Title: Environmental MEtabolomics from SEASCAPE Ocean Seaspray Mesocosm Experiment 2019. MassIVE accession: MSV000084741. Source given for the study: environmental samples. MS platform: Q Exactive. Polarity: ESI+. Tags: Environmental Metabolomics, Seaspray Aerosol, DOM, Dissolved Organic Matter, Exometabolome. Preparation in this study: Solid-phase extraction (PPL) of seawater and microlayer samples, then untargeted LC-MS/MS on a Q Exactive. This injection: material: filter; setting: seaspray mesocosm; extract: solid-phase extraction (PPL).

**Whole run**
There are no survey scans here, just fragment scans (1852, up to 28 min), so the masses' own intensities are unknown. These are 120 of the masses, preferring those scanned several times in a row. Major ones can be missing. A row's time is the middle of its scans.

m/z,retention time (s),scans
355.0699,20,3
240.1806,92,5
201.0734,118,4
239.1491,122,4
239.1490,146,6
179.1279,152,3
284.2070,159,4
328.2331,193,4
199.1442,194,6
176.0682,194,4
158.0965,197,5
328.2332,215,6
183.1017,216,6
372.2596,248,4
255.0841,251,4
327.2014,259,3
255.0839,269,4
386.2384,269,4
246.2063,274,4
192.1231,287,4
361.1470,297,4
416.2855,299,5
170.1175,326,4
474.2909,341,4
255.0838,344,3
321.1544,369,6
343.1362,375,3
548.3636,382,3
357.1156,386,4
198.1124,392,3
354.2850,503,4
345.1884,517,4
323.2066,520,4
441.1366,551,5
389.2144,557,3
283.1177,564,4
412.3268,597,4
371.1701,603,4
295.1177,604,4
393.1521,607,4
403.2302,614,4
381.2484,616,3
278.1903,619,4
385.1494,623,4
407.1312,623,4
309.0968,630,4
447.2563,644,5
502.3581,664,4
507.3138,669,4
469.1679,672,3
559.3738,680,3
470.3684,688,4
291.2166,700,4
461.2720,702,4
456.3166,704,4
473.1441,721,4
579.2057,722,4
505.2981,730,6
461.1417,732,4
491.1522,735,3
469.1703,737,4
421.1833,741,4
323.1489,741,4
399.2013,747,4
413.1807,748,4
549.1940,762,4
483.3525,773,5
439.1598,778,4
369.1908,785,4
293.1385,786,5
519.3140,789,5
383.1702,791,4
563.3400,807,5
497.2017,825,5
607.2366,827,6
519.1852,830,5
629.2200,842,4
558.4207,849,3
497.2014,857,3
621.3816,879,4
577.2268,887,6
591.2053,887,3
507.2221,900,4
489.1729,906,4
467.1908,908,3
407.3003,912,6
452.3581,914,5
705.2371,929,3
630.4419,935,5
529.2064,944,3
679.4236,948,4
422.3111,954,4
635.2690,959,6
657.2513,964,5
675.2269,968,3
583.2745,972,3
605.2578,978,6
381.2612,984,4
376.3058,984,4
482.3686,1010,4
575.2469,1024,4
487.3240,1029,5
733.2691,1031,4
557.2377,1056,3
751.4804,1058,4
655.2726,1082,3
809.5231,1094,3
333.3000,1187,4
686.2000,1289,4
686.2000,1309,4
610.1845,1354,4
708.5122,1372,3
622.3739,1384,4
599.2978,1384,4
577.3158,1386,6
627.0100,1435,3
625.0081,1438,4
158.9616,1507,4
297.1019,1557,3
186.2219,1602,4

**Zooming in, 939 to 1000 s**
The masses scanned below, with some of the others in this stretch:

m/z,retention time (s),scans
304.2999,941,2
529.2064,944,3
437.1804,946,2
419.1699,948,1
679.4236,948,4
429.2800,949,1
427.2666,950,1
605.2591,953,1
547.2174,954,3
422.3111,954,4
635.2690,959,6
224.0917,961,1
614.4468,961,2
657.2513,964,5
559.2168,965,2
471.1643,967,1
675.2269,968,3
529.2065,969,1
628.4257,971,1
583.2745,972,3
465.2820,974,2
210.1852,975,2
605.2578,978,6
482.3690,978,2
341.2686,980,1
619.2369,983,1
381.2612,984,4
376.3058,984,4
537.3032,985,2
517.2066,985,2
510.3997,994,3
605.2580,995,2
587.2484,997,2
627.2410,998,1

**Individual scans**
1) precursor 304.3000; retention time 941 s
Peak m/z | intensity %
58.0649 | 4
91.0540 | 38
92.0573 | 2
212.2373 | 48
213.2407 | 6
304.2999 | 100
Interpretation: Benzododecinium, CCCCCCCCCCCC[N+](C)(C)Cc1ccccc1 or a close isomer (C21H38N, [M]+). (p = 0.94) Likely class: Benzene and substituted derivatives.

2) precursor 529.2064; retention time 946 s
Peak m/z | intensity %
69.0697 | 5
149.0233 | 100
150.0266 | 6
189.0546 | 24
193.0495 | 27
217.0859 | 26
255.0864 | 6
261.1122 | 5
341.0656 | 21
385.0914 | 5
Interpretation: Best ion formula, uncertain: C28H33O10+. (p = 0.75)

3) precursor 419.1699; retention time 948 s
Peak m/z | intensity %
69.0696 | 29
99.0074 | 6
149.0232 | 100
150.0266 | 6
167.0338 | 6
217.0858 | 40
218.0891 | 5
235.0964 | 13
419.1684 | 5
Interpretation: Best ion formula, uncertain: C22H27O8+. (p = 0.66)

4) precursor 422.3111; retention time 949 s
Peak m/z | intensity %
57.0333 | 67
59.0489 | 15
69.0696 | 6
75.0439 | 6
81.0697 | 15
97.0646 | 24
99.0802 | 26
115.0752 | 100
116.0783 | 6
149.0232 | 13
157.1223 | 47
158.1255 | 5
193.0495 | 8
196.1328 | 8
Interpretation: Likely formula C21H40O7 ([M+NH4]+, ion C21H44NO7+). (p = 0.91)

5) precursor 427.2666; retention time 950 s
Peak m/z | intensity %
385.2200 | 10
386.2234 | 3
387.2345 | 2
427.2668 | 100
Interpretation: Elutes with scan 4, and the two masses fit one molecule, C21H40O7, as [M+NH4]+ there and [M+Na]+ here. The ion is then C21H40NaO7+.
Structure candidates for C21H40O7 [M+Na]+, most likely first: C=CCOCCOCCOCCOCCOCCOC(=O)CCCCCCC 0.12; other 0.88

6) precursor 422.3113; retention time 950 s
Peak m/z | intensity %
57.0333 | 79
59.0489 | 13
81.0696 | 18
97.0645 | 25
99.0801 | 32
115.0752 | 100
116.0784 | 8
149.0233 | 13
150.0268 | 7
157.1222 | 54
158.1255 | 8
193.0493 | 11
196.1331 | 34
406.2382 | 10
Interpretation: Ion formula C21H44NO7+; adduct and structure open. (p = 0.94)

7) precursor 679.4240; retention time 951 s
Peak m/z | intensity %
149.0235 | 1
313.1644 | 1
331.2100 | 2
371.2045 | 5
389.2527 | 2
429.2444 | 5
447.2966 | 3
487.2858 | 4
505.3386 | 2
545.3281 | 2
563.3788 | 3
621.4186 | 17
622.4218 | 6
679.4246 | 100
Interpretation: Best ion formula, uncertain: C32H64NaO13+. (p = 0.69).
Structure candidates for C32H64O13 [M+Na]+, most likely first: CC(O)COC(C)COC(C)COC(C)COC(C)COC(C)COC(C)COC(C)COC(C)COC(C)COCC(=O)O (in silico) 0.14; other 0.86

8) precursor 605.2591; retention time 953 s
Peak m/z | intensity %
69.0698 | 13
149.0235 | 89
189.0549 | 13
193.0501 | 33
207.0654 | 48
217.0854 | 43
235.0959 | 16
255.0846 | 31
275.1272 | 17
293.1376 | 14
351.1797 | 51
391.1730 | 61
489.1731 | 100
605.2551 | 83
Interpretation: Best ion formula, uncertain: C29H42NaO12+. (p = 0.61)

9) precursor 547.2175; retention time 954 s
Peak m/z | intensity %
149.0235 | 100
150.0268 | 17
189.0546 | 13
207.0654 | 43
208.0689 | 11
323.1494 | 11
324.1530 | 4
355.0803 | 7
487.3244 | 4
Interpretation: Best ion formula, uncertain: C28H35O11+. (p = 0.58)

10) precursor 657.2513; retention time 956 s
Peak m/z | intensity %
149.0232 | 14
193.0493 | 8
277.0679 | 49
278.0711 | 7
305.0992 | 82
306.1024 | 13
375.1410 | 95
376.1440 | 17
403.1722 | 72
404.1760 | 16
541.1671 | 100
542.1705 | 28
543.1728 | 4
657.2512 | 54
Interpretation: Likely formula C32H42O13 ([M+Na]+, ion C32H42NaO13+). (p = 0.95)

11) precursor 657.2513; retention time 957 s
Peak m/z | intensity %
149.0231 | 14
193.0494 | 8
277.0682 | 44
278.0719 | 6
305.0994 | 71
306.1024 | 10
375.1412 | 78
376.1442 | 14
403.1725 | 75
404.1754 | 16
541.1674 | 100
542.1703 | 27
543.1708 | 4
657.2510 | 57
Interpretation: Likely formula C32H42O13 ([M+Na]+, ion C32H42NaO13+). (p = 0.95)

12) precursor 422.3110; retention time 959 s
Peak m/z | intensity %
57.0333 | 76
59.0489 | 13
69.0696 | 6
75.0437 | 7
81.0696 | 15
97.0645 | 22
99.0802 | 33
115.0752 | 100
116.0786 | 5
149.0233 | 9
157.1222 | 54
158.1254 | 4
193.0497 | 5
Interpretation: Likely formula C21H40O7 ([M+NH4]+, ion C21H44NO7+). (p = 0.92)

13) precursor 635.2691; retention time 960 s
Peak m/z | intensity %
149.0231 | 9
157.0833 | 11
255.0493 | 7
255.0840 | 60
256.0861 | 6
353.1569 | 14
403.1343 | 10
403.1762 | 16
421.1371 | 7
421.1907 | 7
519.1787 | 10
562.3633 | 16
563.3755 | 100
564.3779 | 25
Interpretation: Comes out with scan 10, and together they fit one molecule, C32H42O13, as [M+Na]+ there and [M+H]+ here. The ion is then C32H43O13+.

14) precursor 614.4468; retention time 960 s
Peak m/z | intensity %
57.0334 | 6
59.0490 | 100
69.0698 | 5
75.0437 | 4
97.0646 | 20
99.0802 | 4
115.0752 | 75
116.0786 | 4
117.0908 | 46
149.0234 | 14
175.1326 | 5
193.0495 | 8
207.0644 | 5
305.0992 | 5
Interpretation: Likely formula C30H60O11 ([M+NH4]+, ion C30H64NO11+). (p = 0.93). Likely class: Organooxygen compounds.
Structure candidates for C30H60O11 [M+NH4]+, most likely first: CC(O)COC(C)COC(C)COC(C)COC(C)COC(C)COC(C)COC(C)COC(C)COCC1CO1 (in silico) 0.16; CC(CO)OCC(C)OCC(C)OCC(C)OCC(C)OCC(C)OCC(C)OCC(C)OCC(C)OCC1CO1 (in silico) 0.06; other 0.78

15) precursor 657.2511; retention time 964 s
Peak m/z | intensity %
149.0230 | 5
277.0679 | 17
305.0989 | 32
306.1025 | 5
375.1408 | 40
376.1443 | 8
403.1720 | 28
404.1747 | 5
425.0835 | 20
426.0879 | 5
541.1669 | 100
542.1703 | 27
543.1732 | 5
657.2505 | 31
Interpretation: Likely formula C32H42O13 ([M+Na]+, ion C32H42NaO13+). (p = 0.96)

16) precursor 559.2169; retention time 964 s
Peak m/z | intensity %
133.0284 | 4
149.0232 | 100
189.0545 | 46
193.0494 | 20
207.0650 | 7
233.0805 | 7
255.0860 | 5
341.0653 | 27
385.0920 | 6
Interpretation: Best ion formula, uncertain: C29H35O11+. (p = 0.68)

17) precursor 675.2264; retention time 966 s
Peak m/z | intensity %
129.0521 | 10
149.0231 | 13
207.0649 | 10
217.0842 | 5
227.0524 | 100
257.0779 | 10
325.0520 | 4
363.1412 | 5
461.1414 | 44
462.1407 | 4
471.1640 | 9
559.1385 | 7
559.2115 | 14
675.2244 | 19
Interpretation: Likely formula C31H40O15 ([M+Na]+, ion C31H40NaO15+). (p = 0.79)

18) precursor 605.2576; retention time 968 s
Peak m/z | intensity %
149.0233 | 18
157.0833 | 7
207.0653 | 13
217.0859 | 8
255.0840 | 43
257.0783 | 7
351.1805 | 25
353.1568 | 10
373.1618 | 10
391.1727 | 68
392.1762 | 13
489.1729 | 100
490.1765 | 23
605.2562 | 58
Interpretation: Likely formula C29H42O12 ([M+Na]+, ion C29H42NaO12+). (p = 0.93)

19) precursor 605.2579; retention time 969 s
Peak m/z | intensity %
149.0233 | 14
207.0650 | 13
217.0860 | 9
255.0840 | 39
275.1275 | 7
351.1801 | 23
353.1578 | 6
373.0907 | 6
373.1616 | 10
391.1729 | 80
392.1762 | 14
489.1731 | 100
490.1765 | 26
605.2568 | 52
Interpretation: Likely formula C29H42O12 ([M+Na]+, ion C29H42NaO12+). (p = 0.93)

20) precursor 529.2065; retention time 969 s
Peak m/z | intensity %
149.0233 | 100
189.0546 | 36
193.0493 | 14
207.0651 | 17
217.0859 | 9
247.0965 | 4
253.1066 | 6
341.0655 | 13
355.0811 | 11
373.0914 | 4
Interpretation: Best ion formula, uncertain: C28H33O10+. (p = 0.75)

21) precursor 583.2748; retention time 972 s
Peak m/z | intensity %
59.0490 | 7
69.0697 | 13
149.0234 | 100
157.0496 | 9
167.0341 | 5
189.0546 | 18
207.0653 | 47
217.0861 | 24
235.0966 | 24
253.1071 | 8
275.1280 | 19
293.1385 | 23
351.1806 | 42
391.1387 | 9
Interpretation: Likely formula C29H42O12 ([M+H]+, ion C29H43O12+). Another ion of the same compound would help confirm this. (p = 0.88)

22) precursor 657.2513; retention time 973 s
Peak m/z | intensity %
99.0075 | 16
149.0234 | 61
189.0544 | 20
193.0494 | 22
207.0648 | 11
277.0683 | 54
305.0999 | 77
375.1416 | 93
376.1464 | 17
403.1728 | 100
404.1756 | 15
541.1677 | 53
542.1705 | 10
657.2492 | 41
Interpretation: Likely formula C32H42O13 ([M+Na]+, ion C32H42NaO13+). (p = 0.93)

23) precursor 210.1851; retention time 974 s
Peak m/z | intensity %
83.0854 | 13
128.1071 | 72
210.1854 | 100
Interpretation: Likely formula C13H23NO ([M+H]+, ion C13H24NO+). (p = 0.97).
Structure candidates for C13H23NO [M+H]+, most likely first: N,N-dicyclohexylformamide, O=CN(C1CCCCC1)C1CCCCC1 0.40; N-cyclohexylcyclohexanecarboxamide, O=C(NC1CCCCC1)C1CCCCC1 0.07; other 0.53

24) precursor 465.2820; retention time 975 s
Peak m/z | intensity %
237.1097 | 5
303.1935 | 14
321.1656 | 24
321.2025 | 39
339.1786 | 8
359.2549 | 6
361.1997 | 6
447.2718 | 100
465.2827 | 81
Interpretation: Likely formula C24H42O7 ([M+Na]+, ion C24H42NaO7+). (p = 0.97)

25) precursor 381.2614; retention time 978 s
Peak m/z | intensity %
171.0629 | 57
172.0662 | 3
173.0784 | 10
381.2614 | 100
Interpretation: Best ion formula, uncertain: C20H38NaO5+. (p = 0.67)

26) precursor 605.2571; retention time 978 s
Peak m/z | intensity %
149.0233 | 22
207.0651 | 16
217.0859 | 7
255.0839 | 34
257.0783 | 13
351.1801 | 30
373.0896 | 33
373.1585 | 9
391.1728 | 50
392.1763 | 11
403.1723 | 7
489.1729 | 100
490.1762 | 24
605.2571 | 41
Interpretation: Likely formula C29H42O12 ([M+Na]+, ion C29H42NaO12+). (p = 0.93)

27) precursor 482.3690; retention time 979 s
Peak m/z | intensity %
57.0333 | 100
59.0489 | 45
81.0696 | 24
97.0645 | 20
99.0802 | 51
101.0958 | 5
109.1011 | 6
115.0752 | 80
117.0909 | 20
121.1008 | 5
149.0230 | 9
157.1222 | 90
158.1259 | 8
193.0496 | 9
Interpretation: Likely formula C24H48O8 ([M+NH4]+, ion C24H52NO8+). (p = 0.88). Likely class: Organooxygen compounds.
Structure candidates for C24H48O8 [M+NH4]+, most likely first: C=CCOCC(C)OCC(C)OCC(C)OCC(C)OCC(C)OCC(C)OCC(C)O (in silico) 0.22; other 0.78

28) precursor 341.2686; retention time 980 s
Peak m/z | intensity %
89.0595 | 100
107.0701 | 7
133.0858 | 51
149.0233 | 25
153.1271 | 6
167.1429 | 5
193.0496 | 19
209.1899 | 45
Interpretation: Likely formula C20H36O4 ([M+H]+, ion C20H37O4+). (p = 0.85)

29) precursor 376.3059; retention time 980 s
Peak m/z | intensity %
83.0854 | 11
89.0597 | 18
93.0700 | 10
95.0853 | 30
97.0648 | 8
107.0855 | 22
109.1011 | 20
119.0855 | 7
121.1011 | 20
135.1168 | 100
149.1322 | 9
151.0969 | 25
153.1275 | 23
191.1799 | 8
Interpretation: Likely formula C20H38O5 ([M+NH4]+, ion C20H42NO5+). (p = 0.88)

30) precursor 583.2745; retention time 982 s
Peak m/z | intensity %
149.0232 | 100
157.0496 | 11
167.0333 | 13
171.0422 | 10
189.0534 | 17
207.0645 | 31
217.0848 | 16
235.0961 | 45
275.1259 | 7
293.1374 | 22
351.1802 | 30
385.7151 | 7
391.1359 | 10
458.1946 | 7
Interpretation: Likely formula C29H42O12 ([M+H]+, ion C29H43O12+). Another ion of the same compound would help confirm this. (p = 0.86)

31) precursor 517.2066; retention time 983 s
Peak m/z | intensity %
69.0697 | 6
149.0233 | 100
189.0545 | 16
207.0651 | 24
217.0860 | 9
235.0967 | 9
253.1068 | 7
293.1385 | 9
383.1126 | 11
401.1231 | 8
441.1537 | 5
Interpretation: Best ion formula, uncertain: C27H33O10+. (p = 0.81)

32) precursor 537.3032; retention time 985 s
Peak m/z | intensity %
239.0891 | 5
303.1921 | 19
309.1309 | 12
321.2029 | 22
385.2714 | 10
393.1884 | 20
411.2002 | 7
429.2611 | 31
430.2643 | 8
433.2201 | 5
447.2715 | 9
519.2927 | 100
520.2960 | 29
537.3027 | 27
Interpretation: Likely formula C27H46O9 ([M+Na]+, ion C27H46NaO9+). (p = 0.98)

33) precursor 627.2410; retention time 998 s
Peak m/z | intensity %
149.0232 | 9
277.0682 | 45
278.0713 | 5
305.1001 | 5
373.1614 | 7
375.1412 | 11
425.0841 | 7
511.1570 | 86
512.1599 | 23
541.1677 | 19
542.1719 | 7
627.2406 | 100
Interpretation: Likely formula C31H40O12 ([M+Na]+, ion C31H40NaO12+). (p = 0.98)

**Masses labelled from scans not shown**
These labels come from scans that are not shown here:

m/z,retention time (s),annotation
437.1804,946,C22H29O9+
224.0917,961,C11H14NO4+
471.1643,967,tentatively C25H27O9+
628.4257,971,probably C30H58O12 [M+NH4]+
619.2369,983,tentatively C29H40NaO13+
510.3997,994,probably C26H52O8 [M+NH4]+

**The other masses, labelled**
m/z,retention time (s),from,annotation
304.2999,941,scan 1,"Benzododecinium or an isomer, C21H38N [M]+, usually a lab contaminant"
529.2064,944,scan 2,tentatively C28H33O10+
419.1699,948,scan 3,tentatively C22H27O8+
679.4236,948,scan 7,tentatively C32H64NaO13+
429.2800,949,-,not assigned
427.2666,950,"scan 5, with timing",probably [M+Na]+ of the molecule that gives 422.3111 (C21H40O7)
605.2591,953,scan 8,tentatively C29H42NaO12+
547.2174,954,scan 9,tentatively C28H35O11+
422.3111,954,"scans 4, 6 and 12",probably C21H40O7 [M+NH4]+
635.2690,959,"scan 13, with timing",probably [M+H]+ of the molecule that gives 657.2513 (C32H42O13)
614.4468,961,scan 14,probably C30H60O11 [M+NH4]+
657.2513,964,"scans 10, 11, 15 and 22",probably C32H42O13 [M+Na]+
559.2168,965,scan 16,tentatively C29H35O11+
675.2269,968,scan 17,probably C31H40O15 [M+Na]+
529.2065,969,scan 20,tentatively C28H33O10+
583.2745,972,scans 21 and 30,probably C29H42O12 [M+H]+
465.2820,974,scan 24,probably C24H42O7 [M+Na]+
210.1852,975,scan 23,probably C13H23NO [M+H]+
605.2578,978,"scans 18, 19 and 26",probably C29H42O12 [M+Na]+
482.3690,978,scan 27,probably C24H48O8 [M+NH4]+
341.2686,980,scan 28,probably C20H36O4 [M+H]+
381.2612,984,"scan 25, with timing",probably [M+Na]+ of the molecule that gives 376.3058 (C20H38O5)
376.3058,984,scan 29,probably C20H38O5 [M+NH4]+
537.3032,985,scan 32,probably C27H46O9 [M+Na]+
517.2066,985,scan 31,tentatively C27H33O10+
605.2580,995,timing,probably [M+H]+ of the molecule that gives 627.2410 (C31H40O12)
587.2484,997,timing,probably [M+H-H2O]+ of the molecule that gives 627.2410 (C31H40O12)
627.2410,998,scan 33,probably C31H40O12 [M+Na]+

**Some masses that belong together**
- At 954 s, 2 masses probably come from one molecule, C21H40O7: 422.3111 [M+NH4]+ and 427.2666 [M+Na]+.
- At 964 s, 2 masses probably come from one molecule, C32H42O13: 657.2513 [M+Na]+ and 635.2690 [M+H]+.
- At 984 s, 2 masses probably come from one molecule, C20H38O5: 376.3058 [M+NH4]+ and 381.2612 [M+Na]+.
- At 998 s, 3 masses probably come from one molecule, C31H40O12: 627.2410 [M+Na]+, 605.2580 [M+H]+ and 587.2484 [M+H-H2O]+.